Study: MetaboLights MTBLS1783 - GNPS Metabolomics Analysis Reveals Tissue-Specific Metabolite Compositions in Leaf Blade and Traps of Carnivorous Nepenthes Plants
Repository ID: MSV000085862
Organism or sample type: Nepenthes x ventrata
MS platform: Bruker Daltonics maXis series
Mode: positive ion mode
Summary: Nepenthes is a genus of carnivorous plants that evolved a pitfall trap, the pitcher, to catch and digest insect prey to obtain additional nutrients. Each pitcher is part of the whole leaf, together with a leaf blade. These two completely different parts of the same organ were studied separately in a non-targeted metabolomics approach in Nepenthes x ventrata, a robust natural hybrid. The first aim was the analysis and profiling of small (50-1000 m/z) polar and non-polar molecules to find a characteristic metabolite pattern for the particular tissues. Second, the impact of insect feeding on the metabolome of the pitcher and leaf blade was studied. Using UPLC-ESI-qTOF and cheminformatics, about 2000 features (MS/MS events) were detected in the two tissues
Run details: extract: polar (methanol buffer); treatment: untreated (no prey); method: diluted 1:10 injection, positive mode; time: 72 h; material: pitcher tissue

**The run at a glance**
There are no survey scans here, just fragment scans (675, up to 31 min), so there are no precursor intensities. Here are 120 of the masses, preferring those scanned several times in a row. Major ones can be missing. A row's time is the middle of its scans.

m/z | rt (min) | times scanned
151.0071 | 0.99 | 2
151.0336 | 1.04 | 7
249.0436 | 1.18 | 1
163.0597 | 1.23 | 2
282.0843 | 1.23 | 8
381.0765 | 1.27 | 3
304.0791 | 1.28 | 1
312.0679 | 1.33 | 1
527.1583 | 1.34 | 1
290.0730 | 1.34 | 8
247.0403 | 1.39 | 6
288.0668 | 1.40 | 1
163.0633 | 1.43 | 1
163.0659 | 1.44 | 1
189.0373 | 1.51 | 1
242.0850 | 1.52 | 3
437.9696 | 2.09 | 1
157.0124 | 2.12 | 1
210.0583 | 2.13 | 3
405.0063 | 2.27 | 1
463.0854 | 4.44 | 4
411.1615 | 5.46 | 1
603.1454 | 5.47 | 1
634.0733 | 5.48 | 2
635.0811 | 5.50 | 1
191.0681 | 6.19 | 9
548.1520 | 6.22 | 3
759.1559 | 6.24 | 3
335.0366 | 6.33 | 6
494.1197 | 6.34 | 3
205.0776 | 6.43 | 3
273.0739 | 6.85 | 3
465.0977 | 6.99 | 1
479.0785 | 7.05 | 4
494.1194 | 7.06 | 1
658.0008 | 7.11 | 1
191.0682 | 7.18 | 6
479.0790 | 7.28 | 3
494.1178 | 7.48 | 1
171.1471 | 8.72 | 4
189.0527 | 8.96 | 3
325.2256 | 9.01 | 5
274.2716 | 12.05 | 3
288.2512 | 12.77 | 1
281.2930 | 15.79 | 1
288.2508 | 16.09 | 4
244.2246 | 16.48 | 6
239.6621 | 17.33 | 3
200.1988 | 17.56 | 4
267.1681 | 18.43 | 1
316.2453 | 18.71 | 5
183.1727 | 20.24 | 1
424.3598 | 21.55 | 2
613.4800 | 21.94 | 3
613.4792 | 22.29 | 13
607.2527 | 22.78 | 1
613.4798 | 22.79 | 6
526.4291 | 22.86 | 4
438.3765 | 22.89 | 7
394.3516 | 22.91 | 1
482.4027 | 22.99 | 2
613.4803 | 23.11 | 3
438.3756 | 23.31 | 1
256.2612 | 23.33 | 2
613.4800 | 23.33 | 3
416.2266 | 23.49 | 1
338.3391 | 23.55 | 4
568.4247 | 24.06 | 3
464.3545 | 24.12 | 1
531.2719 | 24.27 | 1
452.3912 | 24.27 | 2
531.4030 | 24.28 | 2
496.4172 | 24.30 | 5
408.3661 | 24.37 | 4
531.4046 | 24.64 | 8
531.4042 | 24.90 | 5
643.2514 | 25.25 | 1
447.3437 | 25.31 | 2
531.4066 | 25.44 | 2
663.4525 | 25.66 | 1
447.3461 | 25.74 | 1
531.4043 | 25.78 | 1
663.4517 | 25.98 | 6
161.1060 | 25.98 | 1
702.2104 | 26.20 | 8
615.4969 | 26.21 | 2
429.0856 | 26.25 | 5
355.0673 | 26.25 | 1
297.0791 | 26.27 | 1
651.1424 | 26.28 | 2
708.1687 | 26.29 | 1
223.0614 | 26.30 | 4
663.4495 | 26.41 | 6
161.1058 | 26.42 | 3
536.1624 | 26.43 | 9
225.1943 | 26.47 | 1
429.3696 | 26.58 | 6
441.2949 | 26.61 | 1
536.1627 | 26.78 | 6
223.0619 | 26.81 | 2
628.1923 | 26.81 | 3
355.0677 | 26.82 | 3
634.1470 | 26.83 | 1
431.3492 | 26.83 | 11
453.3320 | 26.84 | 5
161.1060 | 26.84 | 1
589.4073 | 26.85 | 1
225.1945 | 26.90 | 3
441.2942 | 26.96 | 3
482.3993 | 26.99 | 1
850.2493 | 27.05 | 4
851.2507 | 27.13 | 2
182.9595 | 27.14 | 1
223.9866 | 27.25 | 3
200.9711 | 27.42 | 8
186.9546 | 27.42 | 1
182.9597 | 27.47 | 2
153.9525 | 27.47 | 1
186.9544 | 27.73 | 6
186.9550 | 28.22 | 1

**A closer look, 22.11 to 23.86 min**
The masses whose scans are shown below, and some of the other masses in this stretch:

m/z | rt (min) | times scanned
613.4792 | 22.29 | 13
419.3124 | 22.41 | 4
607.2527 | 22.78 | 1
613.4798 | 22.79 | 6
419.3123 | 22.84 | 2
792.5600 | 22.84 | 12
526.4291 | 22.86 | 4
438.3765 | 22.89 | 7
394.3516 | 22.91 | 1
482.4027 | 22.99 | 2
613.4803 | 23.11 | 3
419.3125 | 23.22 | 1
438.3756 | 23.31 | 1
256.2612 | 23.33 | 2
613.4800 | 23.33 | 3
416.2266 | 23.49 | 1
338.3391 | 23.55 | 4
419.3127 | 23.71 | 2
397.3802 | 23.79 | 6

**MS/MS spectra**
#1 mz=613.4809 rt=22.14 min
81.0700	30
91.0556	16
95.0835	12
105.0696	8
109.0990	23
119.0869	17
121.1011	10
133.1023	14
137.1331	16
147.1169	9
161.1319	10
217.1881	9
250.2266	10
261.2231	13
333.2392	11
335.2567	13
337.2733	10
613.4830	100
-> Tentative composition C39H65O5+. This scan alone may not settle the call.

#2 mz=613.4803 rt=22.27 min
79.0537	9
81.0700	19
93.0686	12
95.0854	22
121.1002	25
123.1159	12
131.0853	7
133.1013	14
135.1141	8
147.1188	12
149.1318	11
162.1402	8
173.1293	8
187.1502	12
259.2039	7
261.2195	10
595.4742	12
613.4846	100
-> Tentative composition C39H65O5+.
Peak assignments: 79.0537 C6H7+ | 81.0700 C6H9+ | 93.0686 C7H9+ | 95.0854 C7H11+ | 121.1002 C9H13+ | 123.1159 C9H15+ | 131.0853 C10H11+ | 133.1013 C10H13+ | 149.1318 C11H17+ | 162.1402 C12H18+• | 259.2039 C18H27O+ | 261.2195 C18H29O+ | 595.4742 C39H63O4+ loss of H2O | 613.4846 precursor

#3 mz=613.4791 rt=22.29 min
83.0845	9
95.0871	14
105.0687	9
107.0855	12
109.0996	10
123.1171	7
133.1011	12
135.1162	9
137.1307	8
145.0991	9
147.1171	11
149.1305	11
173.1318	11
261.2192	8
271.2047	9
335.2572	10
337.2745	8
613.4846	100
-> Tentative composition C39H65O5+. Confidence 0.83.
Peak assignments: 83.0845 C6H11+ | 105.0687 C8H9+ | 107.0855 C8H11+ | 123.1171 C9H15+ | 133.1011 C10H13+ | 135.1162 C10H15+ | 147.1171 C11H15+ | 173.1318 C13H17+ | 261.2192 C18H29O+ | 271.2047 C19H27O+ | 335.2572 C21H35O3+ | 337.2745 C21H37O3+ | 613.4846 precursor

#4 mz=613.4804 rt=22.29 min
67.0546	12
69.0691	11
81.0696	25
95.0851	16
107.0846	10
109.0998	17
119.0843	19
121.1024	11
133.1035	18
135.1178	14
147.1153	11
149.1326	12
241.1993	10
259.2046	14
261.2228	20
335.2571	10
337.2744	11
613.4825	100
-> C39H65O5+; most likely C39H64O5 as [M+H]+. No structure assigned. Confidence 0.83. Likely class: Glycerolipids.
Peak assignments: 67.0546 C5H7+ | 69.0691 C5H9+ | 81.0696 C6H9+ | 95.0851 C7H11+ | 107.0846 C8H11+ | 109.0998 C8H13+ | 119.0843 C9H11+ | 135.1178 C10H15+ | 147.1153 C11H15+ | 149.1326 C11H17+ | 259.2046 C18H27O+ | 261.2228 C18H29O+ | 335.2571 C21H35O3+ | 337.2744 C21H37O3+ | 613.4825 precursor

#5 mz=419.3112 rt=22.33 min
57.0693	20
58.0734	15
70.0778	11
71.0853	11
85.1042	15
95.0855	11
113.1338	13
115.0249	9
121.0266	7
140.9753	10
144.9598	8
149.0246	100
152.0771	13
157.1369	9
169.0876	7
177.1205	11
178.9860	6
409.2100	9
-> C26H43O4+; most likely C26H42O4 as [M+H]+. No structure assigned.

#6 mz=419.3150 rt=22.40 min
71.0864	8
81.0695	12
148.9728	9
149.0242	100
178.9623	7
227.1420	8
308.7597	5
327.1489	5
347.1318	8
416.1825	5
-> C26H43O4+; most likely C26H42O4 as [M+H]+. No structure assigned. Confidence 0.72. Likely class: Benzene and substituted derivatives.
Peak assignments: 71.0864 C5H11+ | 81.0695 C6H9+ | 149.0242 C8H5O3+ | 227.1420 C16H19O+
Candidates for C26H42O4 [M+H]+, with the chance of each: Octyl decyl phthalate, CCCCCCCCCCOC(=O)c1ccccc1C(=O)OCCCCCCCC 9% | Dinonyl phthalate, CCCCCCCCCOC(=O)c1ccccc1C(=O)OCCCCCCCCC 4% | Diisononyl phthalate, CC(C)CCCCCCOC(=O)c1ccccc1C(=O)OCCCCCCC(C)C 4% | not listed 83%

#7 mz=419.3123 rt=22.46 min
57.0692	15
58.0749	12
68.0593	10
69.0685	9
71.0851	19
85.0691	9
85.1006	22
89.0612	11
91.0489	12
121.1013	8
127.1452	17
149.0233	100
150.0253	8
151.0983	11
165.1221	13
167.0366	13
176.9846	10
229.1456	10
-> The ion is C26H43O4+. This scan alone may not settle the call. Confidence 0.97.
Peak assignments: 57.0692 C4H9+ | 69.0685 C5H9+ | 71.0851 C5H11+ | 85.1006 C6H13+ | 121.1013 C9H13+ | 149.0233 C8H5O3+

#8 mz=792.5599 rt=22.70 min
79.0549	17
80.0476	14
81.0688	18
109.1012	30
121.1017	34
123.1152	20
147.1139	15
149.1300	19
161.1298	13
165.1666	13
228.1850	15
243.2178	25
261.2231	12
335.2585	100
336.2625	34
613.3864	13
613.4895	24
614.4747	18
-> Tentative composition C45H78NO10+. Confidence 0.56.
Peak assignments: 79.0549 C6H7+ | 81.0688 C6H9+ | 109.1012 C8H13+ | 121.1017 C9H13+ | 228.1850 C17H24+• | 335.2585 C21H35O3+ | 614.4747 C38H64NO5+ loss of C7H14O5

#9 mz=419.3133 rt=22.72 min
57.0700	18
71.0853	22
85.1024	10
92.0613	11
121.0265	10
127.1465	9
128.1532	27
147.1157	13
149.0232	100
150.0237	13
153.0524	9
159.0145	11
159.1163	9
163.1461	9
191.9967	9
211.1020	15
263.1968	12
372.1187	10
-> C26H43O4+; most likely C26H42O4 as [M+H]+. No structure assigned. Confidence 0.90.
Peak assignments: 57.0700 C4H9+ | 71.0853 C5H11+ | 92.0613 C7H8+• | 147.1157 C11H15+ | 149.0232 C8H5O3+ | 159.1163 C12H15+
Candidates for C26H42O4 [M+H]+, with the chance of each: Diisononyl phthalate, CC(C)CCCCCCOC(=O)c1ccccc1C(=O)OCCCCCCC(C)C 26% | Octyl decyl phthalate, CCCCCCCCCCOC(=O)c1ccccc1C(=O)OCCCCCCCC 5% | not listed 69%

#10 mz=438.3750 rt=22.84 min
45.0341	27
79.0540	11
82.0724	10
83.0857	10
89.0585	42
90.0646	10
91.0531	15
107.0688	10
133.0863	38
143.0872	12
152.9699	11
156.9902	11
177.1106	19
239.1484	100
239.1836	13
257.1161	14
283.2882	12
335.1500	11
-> Tentative composition C23H52NO6+. This scan alone may not settle the call. Confidence 0.72.
Peak assignments: 45.0341 C2H5O+ | 79.0540 C6H7+ | 83.0857 C6H11+ | 91.0531 C7H7+ | 107.0688 C4H11O3+ | 239.1484 C10H23O6+ loss of C13H29N
Candidates for C23H48O6 [M+NH4]+, with the chance of each: 2-[2-[2-[2-(2-tridecoxyethoxy)ethoxy]ethoxy]ethoxy]ethanol, CCCCCCCCCCCCCOCCOCCOCCOCCOCCO 24% | CCCCCCCCCC(CCC)OCCOCCOCCOCCOCCO 3% | not listed 73%

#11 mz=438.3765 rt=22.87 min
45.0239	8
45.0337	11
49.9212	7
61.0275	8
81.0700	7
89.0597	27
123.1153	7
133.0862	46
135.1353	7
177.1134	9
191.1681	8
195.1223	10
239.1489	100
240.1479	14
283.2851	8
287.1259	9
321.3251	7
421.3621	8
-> C23H52NO6+; most likely C23H48O6 as [M+NH4]+. No structure assigned. This scan alone may not settle the call. Confidence 0.71.
Peak assignments: 45.0337 C2H5O+ | 61.0275 C2H5O2+ | 81.0700 C6H9+ | 195.1223 C8H19O5+ | 239.1489 C10H23O6+ loss of C13H29N
Candidates for C23H48O6 [M+NH4]+, with the chance of each: 2-[2-[2-[2-(2-tridecoxyethoxy)ethoxy]ethoxy]ethoxy]ethanol, CCCCCCCCCCCCCOCCOCCOCCOCCOCCO 25% | not listed 75%

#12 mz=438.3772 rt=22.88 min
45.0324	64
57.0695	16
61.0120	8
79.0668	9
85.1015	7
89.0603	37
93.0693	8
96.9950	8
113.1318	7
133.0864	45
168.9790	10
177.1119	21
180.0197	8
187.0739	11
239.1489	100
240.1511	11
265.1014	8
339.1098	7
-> Tentative composition C23H52NO6+. Confidence 0.58. Likely class: Organooxygen compounds.
Peak assignments: 45.0324 C2H5O+ | 57.0695 C4H9+ | 85.1015 C6H13+ | 93.0693 C7H9+ | 113.1318 C8H17+ | 239.1489 C10H23O6+ loss of C13H29N

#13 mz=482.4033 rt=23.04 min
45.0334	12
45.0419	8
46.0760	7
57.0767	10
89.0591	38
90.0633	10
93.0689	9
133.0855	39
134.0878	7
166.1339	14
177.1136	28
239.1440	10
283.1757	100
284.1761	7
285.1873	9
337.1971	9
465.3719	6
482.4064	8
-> Tentative composition C25H56NO7+. Confidence 0.85. Likely class: Organooxygen compounds.
Peak assignments: 45.0334 C2H5O+ | 93.0689 C7H9+ | 283.1757 C12H27O7+ loss of C13H29N | 482.4064 precursor

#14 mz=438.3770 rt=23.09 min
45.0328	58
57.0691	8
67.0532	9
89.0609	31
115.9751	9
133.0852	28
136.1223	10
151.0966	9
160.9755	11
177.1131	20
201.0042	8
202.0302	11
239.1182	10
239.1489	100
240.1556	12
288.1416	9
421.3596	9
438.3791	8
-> Tentative composition C23H52NO6+. Confidence 0.58.
Peak assignments: 45.0328 C2H5O+ | 57.0691 C4H9+ | 67.0532 C5H7+ | 151.0966 C6H15O4+ | 239.1489 C10H23O6+ loss of C13H29N | 438.3791 precursor

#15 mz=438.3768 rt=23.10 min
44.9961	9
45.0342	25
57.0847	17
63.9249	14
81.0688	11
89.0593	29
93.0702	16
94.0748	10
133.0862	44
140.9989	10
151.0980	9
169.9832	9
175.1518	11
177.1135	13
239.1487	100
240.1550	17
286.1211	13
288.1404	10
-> Tentative composition C23H52NO6+. This scan alone may not settle the call. Confidence 0.73.
Peak assignments: 44.9961 CHO2+ | 45.0342 C2H5O+ | 81.0688 C6H9+ | 93.0702 C7H9+ | 239.1487 C10H23O6+ loss of C13H29N
Candidates for C23H48O6 [M+NH4]+, with the chance of each: 2-[2-[2-[2-(2-tridecoxyethoxy)ethoxy]ethoxy]ethoxy]ethanol, CCCCCCCCCCCCCOCCOCCOCCOCCOCCO 24% | not listed 76%

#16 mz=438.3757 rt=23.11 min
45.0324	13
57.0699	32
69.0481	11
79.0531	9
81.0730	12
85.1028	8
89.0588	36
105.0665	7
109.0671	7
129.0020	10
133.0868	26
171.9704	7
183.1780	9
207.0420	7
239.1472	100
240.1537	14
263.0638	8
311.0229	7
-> C23H52NO6+; most likely C23H48O6 as [M+NH4]+. No structure assigned. This scan alone may not settle the call. Confidence 0.71.
Peak assignments: 45.0324 C2H5O+ | 57.0699 C4H9+ | 79.0531 C6H7+ | 239.1472 C10H23O6+ loss of C13H29N
Candidates for C23H48O6 [M+NH4]+, with the chance of each: 2-[2-[2-[2-(2-tridecoxyethoxy)ethoxy]ethoxy]ethoxy]ethanol, CCCCCCCCCCCCCOCCOCCOCCOCCOCCO 25% | not listed 75%

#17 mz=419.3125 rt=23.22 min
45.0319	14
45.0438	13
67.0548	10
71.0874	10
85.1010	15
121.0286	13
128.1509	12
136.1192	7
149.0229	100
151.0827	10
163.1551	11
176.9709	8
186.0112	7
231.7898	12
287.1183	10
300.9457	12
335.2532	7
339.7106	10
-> C26H43O4+; most likely C26H42O4 as [M+H]+. No structure assigned. Confidence 0.89. Likely class: Benzene and substituted derivatives.
Peak assignments: 67.0548 C5H7+ | 85.1010 C6H13+ | 121.0286 C7H5O2+ | 149.0229 C8H5O3+

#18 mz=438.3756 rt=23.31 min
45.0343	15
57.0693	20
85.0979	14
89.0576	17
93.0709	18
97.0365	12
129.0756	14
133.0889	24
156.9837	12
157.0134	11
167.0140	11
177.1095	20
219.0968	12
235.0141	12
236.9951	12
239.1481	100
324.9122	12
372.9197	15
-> Tentative composition C23H52NO6+.

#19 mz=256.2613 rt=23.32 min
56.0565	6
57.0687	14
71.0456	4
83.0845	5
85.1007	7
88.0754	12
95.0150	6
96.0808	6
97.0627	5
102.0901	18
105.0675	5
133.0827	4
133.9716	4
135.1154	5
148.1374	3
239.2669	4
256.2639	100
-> C16H34NO+; most likely C16H33NO as [M+H]+. No structure assigned. Confidence 0.85. Likely class: Fatty Acyls.
Peak assignments: 57.0687 C4H9+ loss of C12H25NO | 83.0845 C6H11+ loss of C10H23NO | 85.1007 C6H13+ loss of C10H21NO | 88.0754 C4H10NO+ loss of C12H24 | 96.0808 C6H10N+ | 102.0901 C5H12NO+ loss of C11H22 | 135.1154 C10H15+ | 256.2639 precursor
Candidates for C16H33NO [M+H]+, with the chance of each: Palmitamide, CCCCCCCCCCCCCCCC(N)=O 23% | not listed 77%

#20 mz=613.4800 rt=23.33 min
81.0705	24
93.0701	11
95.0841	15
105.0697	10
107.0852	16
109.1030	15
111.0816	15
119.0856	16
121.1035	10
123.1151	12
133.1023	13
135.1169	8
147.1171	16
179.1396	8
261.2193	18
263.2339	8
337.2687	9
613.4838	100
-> Tentative composition C39H65O5+.
Peak assignments: 81.0705 C6H9+ | 93.0701 C7H9+ | 95.0841 C7H11+ | 105.0697 C8H9+ | 107.0852 C8H11+ | 119.0856 C9H11+ | 135.1169 C10H15+ | 147.1171 C11H15+ | 261.2193 C18H29O+ | 613.4838 precursor

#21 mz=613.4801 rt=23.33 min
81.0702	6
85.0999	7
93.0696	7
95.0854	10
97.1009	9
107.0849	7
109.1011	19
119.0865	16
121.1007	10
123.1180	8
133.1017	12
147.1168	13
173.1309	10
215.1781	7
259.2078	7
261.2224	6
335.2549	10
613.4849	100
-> C39H65O5+; most likely C39H64O5 as [M+H]+. No structure assigned. Confidence 0.83. Likely class: Glycerolipids.
Peak assignments: 81.0702 C6H9+ | 85.0999 C6H13+ | 93.0696 C7H9+ | 95.0854 C7H11+ | 97.1009 C7H13+ | 107.0849 C8H11+ | 109.1011 C8H13+ | 119.0865 C9H11+ | 121.1007 C9H13+ | 133.1017 C10H13+ | 147.1168 C11H15+ | 173.1309 C13H17+ | 215.1781 C16H23+ | 261.2224 C18H29O+ | 335.2549 C21H35O3+ | 613.4849 precursor

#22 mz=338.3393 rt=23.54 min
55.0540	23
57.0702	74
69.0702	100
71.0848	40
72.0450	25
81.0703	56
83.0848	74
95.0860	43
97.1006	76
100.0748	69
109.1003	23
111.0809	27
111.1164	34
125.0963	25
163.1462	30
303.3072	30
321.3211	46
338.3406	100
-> Tentative composition C22H44NO+. Confidence 0.80.
Peak assignments: 55.0540 C4H7+ | 57.0702 C4H9+ | 69.0702 C5H9+ | 71.0848 C5H11+ | 72.0450 C3H6NO+ | 81.0703 C6H9+ | 83.0848 C6H11+ | 95.0860 C7H11+ | 97.1006 C7H13+ | 100.0748 C5H10NO+ | 109.1003 C8H13+ | 111.0809 C7H11O+ | 111.1164 C8H15+ | 125.0963 C8H13O+ | 338.3406 precursor

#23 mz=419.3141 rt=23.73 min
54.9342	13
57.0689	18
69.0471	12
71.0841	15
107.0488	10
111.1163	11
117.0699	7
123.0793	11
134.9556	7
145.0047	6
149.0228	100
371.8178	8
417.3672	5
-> C26H43O4+; most likely C26H42O4 as [M+H]+. No structure assigned. Confidence 0.80. Likely class: Benzene and substituted derivatives.
Peak assignments: 57.0689 C4H9+ | 107.0488 C7H7O+ | 111.1163 C8H15+ | 117.0699 C9H9+ | 123.0793 C8H11O+ | 149.0228 C8H5O3+
Candidates for C26H42O4 [M+H]+, with the chance of each: Octyl decyl phthalate, CCCCCCCCCCOC(=O)c1ccccc1C(=O)OCCCCCCCC 13% | 1-O-heptyl 2-O-undecyl benzene-1,2-dicarboxylate, CCCCCCCCCCCOC(=O)c1ccccc1C(=O)OCCCCCCC 4% | Dinonyl phthalate, CCCCCCCCCOC(=O)c1ccccc1C(=O)OCCCCCCCCC 4% | not listed 79%

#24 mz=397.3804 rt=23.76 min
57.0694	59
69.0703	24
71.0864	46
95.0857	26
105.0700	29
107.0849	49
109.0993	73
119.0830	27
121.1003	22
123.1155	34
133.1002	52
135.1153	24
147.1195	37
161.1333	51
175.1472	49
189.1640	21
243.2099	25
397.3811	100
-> Tentative composition C29H49+. Confidence 0.55.
Peak assignments: 57.0694 C4H9+ | 69.0703 C5H9+ | 71.0864 C5H11+ | 95.0857 C7H11+ | 105.0700 C8H9+ | 107.0849 C8H11+ | 121.1003 C9H13+ | 123.1155 C9H15+ | 133.1002 C10H13+ | 135.1153 C10H15+ | 161.1333 C12H17+ | 175.1472 C13H19+ | 189.1640 C14H21+ | 243.2099 C18H27+ loss of C11H22 | 397.3811 precursor

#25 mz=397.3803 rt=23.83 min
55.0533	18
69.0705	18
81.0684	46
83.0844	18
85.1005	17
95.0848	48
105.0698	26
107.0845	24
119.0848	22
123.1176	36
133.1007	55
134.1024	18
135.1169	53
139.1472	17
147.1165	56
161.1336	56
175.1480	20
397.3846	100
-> Tentative composition C29H49+. Confidence 0.80.
Peak assignments: 55.0533 C4H7+ | 69.0705 C5H9+ | 83.0844 C6H11+ | 85.1005 C6H13+ | 95.0848 C7H11+ | 105.0698 C8H9+ | 107.0845 C8H11+ | 119.0848 C9H11+ | 123.1176 C9H15+ | 133.1007 C10H13+ | 135.1169 C10H15+ | 139.1472 C10H19+ | 147.1165 C11H15+ | 175.1480 C13H19+ | 397.3846 precursor
Candidates for C29H48 [M+H]+, with the chance of each: CCC(CCC(C)C1CCC2C3CC=C4C=CCCC4(C)C3CCC12C)C(C)C 5% | CCC(CCC(C)C1CCC2C3C=CC4=CCCCC4(C)C3CCC12C)C(C)C 4% | CC(C)C(C)C=CCC(C)C1CCC2C3CC=C4CCCCC4(C)C3CCC12C 3% | not listed 88%

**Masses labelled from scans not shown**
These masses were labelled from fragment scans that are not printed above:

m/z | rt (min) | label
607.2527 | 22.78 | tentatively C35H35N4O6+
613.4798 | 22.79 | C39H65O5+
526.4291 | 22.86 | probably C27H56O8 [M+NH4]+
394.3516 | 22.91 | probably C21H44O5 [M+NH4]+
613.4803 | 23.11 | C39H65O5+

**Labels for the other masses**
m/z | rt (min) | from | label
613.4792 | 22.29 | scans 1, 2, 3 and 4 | probably C39H64O5 [M+H]+
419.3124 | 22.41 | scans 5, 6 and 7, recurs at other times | probably C26H42O4 [M+H]+ (perhaps background, or a peak's tail)
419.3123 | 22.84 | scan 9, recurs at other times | probably C26H42O4 [M+H]+ (perhaps background, or a peak's tail)
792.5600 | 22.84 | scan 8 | tentatively C45H78NO10+
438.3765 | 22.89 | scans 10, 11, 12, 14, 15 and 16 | probably C23H48O6 [M+NH4]+
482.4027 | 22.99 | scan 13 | tentatively C25H56NO7+
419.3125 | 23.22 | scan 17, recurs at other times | probably C26H42O4 [M+H]+ (perhaps background, or a peak's tail)
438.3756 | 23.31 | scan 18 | tentatively C23H52NO6+
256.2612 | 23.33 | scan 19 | probably C16H33NO [M+H]+
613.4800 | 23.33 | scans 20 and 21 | probably C39H64O5 [M+H]+
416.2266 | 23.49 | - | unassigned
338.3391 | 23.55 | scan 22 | tentatively C22H44NO+
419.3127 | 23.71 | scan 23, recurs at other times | probably C26H42O4 [M+H]+ (perhaps background, or a peak's tail)
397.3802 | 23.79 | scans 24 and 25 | tentatively C29H49+